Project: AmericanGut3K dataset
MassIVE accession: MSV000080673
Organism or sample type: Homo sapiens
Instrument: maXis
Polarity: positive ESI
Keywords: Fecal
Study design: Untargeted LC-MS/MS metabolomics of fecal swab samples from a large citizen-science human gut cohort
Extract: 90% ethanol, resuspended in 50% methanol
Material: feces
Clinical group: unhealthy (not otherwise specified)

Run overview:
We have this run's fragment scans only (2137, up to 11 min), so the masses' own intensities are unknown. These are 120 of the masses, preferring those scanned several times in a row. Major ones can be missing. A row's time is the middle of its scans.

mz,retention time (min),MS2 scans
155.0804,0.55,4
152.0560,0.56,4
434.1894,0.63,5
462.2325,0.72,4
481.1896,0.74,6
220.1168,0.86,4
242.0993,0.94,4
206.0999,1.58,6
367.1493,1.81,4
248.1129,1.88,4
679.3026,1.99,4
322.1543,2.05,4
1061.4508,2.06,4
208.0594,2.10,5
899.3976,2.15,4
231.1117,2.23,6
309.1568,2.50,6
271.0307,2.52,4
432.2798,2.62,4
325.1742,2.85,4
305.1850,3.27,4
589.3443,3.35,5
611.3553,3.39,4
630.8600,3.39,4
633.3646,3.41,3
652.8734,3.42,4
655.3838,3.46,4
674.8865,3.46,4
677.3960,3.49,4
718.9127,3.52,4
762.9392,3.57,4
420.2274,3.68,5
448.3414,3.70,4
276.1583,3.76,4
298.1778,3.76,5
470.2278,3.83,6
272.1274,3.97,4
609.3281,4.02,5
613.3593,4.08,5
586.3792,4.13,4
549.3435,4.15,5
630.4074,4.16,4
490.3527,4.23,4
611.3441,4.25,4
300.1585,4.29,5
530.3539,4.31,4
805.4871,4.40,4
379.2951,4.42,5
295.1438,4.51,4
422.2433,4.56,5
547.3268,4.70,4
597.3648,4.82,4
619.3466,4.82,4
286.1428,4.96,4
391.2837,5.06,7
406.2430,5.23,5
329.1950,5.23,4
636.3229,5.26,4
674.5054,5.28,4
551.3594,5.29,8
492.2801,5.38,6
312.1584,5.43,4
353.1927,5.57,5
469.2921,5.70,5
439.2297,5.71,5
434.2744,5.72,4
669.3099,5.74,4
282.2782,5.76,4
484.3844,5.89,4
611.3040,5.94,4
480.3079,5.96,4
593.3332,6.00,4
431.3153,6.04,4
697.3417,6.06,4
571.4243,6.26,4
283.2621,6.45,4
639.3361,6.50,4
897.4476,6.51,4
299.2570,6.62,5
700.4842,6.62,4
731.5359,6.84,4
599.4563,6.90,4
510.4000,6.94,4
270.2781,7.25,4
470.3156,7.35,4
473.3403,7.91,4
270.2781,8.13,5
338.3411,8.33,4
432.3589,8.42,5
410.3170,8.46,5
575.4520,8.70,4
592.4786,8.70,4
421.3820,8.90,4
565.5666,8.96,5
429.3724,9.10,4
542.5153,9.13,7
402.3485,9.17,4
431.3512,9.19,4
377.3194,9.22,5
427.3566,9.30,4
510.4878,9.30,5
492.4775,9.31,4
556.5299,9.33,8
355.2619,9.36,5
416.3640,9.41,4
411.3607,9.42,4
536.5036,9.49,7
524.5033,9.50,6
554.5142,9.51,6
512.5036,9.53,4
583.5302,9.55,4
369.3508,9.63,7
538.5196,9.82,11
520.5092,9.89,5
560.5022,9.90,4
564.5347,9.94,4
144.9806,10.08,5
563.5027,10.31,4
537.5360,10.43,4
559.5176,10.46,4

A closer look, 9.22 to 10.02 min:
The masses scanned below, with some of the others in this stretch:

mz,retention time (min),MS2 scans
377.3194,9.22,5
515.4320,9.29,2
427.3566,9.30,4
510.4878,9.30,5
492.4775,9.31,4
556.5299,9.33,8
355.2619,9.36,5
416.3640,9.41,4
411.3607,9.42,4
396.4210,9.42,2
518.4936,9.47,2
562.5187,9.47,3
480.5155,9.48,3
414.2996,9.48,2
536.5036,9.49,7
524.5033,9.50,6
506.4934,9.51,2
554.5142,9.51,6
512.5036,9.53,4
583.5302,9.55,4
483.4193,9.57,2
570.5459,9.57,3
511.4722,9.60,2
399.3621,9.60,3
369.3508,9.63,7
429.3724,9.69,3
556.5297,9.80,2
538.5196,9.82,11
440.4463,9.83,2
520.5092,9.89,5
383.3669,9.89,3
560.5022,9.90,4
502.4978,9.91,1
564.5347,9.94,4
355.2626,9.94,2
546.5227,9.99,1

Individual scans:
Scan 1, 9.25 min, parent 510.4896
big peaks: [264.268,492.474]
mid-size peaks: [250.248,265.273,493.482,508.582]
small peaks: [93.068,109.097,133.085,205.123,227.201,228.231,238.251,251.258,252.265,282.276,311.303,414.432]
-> Lipid: Cer 18:1;O2/14:0 (C32H63NO3, [M+H]+).
Peaks: 492.474 = C32H62NO2+ | 264.268 = C18H34N+ | 238.251 = C16H32N+ | 228.231 = C14H30NO+

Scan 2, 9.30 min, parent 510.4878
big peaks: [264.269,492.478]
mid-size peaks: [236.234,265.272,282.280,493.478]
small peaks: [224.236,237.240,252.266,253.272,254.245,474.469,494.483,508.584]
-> Fragments are those of a ceramide. Mass fits Cer 18:1;O2/14:0, C32H63NO3, as [M+H]+.
Peaks: 254.245 = C16H32NO+ | 224.236 = C15H30N+

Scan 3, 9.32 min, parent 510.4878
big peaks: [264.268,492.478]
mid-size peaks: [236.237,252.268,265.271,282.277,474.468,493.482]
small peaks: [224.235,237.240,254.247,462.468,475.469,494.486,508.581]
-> Lipid: Cer 32:1;O2 (C32H63NO3, [M+H]+).
Peaks: 282.277 = C18H36NO+ | 264.268 = C18H34N+ | 254.247 = C16H32NO+ | 252.268 = C17H34N+ | 236.237 = C16H30N+ | 224.235 = C15H30N+

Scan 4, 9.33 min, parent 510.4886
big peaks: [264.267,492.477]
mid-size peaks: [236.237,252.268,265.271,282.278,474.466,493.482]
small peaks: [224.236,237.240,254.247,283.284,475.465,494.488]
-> Fragments are those of a ceramide. Mass fits Cer 32:1;O2, C32H63NO3, as [M+H]+.
Peaks: 492.477 = C32H62NO2+ | 474.466 = C32H60NO+ | 282.278 = C18H36NO+ | 264.267 = C18H34N+ | 254.247 = C16H32NO+ | 252.268 = C17H34N+ | 236.237 = C16H30N+

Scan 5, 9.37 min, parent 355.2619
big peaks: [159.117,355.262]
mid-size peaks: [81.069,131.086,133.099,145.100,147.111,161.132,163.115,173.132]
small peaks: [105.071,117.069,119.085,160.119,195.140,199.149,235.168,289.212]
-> Ion formula C24H35O2+; adduct and structure open.
Peaks: 355.262 = C24H35O2+ (precursor) | 235.168 = C15H23O2+ | 173.132 = C13H17+ | 161.132 = C12H17+ | 159.117 = C12H15+ | 145.100 = C11H13+ | 131.086 = C10H11+ | 119.085 = C9H11+ | 117.069 = C9H9+ | 81.069 = C6H9+

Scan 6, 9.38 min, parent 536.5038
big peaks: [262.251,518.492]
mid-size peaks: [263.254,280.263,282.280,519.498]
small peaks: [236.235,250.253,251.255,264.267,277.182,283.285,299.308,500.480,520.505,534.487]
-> Ion formula C34H66NO3+; adduct and structure open. Likely class: Sphingolipids.
Peaks: 518.492 = C34H64NO2+ | 500.480 = C34H62NO+ | 280.263 = C18H34NO+ | 264.267 = C18H34N+ | 262.251 = C18H32N+

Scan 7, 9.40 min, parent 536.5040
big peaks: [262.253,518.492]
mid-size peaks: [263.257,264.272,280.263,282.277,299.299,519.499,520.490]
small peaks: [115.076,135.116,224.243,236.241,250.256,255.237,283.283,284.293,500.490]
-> C34H66NO3+; most likely C34H65NO3 as [M+H]+. No structure assigned. Likely class: Sphingolipids.
Peaks: 518.492 = C34H64NO2+ | 284.293 = C18H38NO+ | 282.277 = C18H36NO+ | 280.263 = C18H34NO+ | 262.253 = C18H32N+ | 135.116 = C10H15+ | 115.076 = C6H11O2+

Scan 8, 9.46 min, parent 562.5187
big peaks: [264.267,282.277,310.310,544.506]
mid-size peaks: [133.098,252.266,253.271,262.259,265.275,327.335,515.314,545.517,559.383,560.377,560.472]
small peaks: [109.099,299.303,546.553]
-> The fragments point to ceramide: Cer 18:1;O2/18:2, C36H67NO3, [M+H]+.
Peaks: 545.517 = C36H67NO2+• | 544.506 = C36H66NO2+ | 310.310 = C20H40NO+ | 282.277 = C18H36NO+ | 264.267 = C18H34N+ | 252.266 = C17H34N+

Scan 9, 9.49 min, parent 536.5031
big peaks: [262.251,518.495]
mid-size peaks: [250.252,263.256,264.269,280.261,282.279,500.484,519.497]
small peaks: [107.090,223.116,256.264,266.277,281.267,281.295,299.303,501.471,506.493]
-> C34H66NO3+; most likely C34H65NO3 as [M+H]+. No structure assigned. Likely class: Sphingolipids.
Peaks: 506.493 = C33H64NO2+ | 282.279 = C18H36NO+ | 280.261 = C18H34NO+ | 262.251 = C18H32N+ | 250.252 = C17H32N+

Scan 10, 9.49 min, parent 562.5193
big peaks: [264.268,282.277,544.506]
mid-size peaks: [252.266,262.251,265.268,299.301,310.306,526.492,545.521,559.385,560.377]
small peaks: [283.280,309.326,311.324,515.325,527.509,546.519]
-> Level 3: Cer 18:1;O2/18:2 | C36H67NO3 | [M+H]+.
Peaks: 544.506 = C36H66NO2+ | 282.277 = C18H36NO+ | 264.268 = C18H34N+ | 262.251 = C18H32N+ | 252.266 = C17H34N+

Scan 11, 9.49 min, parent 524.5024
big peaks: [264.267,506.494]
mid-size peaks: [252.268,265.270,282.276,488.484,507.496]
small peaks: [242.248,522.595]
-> Cer 18:1;O2/15:0, C33H65NO3, [M+H]+; ceramide by its class-specific fragments. Double-bond positions are not determined.
Peaks: 264.267 = C18H34N+ | 252.268 = C17H34N+

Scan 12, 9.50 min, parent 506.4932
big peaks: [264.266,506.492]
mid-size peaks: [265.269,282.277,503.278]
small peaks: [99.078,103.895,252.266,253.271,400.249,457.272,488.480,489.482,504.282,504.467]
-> Appears at about the same time as scan 11, and together they fit one molecule, C33H65NO3, as [M+H]+ there and [M+H-H2O]+ here. So this ion is probably C33H64NO2+.
Peaks: 506.492 = C33H64NO2+ (precursor) | 282.277 = C18H36NO+ | 264.266 = C18H34N+ | 252.266 = C17H34N+

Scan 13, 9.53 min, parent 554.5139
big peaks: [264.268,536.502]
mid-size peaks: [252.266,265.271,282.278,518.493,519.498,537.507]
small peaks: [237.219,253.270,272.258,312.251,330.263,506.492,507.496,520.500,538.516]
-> Tentative: Cer 34:1;O3 (C34H67NO4, [M+H]+). Belongs to ceramide.
Peaks: 536.502 = C34H66NO3+ | 518.493 = C34H64NO2+ | 506.492 = C33H64NO2+ | 282.278 = C18H36NO+ | 272.258 = C16H34NO2+ | 252.266 = C17H34N+

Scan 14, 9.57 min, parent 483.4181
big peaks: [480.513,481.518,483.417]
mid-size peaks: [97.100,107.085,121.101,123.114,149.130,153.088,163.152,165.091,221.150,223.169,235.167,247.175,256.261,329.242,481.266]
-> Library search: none. Formula: undetermined. Small ions: 121.101 C9H13+, 107.085 C8H11+.

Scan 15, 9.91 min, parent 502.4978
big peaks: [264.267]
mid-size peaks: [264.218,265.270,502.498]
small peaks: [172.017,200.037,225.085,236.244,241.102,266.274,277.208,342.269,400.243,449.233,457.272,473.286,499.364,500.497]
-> Ion formula C34H64NO+; adduct and structure open. Another ion of the same compound would help confirm this.
Peaks: 502.498 = C34H64NO+ (precursor) | 264.267 = C18H34N+

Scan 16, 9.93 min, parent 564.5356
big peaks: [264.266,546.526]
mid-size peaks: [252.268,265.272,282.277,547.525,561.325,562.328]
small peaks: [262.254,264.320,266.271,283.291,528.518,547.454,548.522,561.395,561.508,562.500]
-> Cer 18:1;O2/18:1, C36H69NO3, [M+H]+; ceramide by its class-specific fragments.
Peaks: 282.277 = C18H36NO+ | 264.266 = C18H34N+ | 252.268 = C17H34N+

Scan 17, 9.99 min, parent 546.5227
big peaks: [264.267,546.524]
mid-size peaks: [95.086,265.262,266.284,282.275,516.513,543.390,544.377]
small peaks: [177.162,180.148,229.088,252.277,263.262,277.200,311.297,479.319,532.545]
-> Elutes with scan 16, and the two masses fit one molecule, C36H69NO3, as [M+H]+ there and [M+H-H2O]+ here. The ion is then C36H68NO2+.
Peaks: 546.524 = C36H68NO2+ (precursor) | 516.513 = C35H66NO+ | 266.284 = C18H36N+ | 264.267 = C18H34N+ | 95.086 = C7H11+

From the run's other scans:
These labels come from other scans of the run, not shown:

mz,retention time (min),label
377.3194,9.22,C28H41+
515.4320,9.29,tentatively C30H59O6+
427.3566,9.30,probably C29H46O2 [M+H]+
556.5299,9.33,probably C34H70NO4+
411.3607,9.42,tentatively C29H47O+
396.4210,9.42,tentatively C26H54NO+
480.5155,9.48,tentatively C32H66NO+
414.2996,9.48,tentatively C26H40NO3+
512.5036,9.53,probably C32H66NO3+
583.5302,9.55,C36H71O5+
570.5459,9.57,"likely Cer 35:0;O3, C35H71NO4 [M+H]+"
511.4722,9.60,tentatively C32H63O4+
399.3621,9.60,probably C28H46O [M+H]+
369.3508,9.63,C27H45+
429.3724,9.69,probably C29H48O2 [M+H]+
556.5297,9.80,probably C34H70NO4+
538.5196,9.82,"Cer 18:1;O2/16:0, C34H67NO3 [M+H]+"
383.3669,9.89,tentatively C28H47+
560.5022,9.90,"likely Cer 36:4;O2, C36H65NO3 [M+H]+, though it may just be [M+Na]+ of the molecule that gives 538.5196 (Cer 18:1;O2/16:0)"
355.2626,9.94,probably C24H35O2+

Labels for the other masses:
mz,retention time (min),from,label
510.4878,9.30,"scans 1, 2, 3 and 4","Cer 18:1;O2/14:0, C32H63NO3 [M+H]+"
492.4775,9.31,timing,probably [M+H-H2O]+ of the molecule that gives 510.4878 (Cer 18:1;O2/14:0)
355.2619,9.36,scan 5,C24H35O2+
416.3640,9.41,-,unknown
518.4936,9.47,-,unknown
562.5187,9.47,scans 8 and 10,"Cer 18:1;O2/18:2, C36H67NO3 [M+H]+"
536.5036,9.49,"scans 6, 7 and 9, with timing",probably [M+H-H2O]+ of the molecule that gives 554.5142 (tentatively Cer 34:1;O3 or an isomer)
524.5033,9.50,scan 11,"Cer 18:1;O2/15:0, C33H65NO3 [M+H]+"
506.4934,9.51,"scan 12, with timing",probably [M+H-H2O]+ of the molecule that gives 524.5033 (Cer 18:1;O2/15:0)
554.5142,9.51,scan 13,"tentatively Cer 34:1;O3 or an isomer, C34H67NO4 [M+H]+"
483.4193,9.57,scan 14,unknown
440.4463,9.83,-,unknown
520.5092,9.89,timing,probably [M+H-H2O]+ of the molecule that gives 538.5196 (Cer 18:1;O2/16:0)
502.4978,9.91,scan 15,probably C34H64NO+
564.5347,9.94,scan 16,"Cer 18:1;O2/18:1, C36H69NO3 [M+H]+"
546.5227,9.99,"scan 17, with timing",probably [M+H-H2O]+ of the molecule that gives 564.5347 (Cer 18:1;O2/18:1)

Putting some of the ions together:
- At 9.30 min, 2 masses probably come from one molecule, Cer 18:1;O2/14:0 (C32H63NO3): 510.4878 [M+H]+ and 492.4775 [M+H-H2O]+.
- At 9.50 min, 2 masses probably come from one molecule, Cer 18:1;O2/15:0 (C33H65NO3): 524.5033 [M+H]+ and 506.4934 [M+H-H2O]+.
- At 9.51 min, 2 masses probably come from one molecule, tentatively Cer 34:1;O3 or an isomer (C34H67NO4): 554.5142 [M+H]+ and 536.5036 [M+H-H2O]+.
- At 9.82 min, 2 masses probably come from one molecule, Cer 18:1;O2/16:0 (C34H67NO3): 538.5196 [M+H]+ and 520.5092 [M+H-H2O]+.
- At 9.94 min, 2 masses probably come from one molecule, Cer 18:1;O2/18:1 (C36H69NO3): 564.5347 [M+H]+ and 546.5227 [M+H-H2O]+.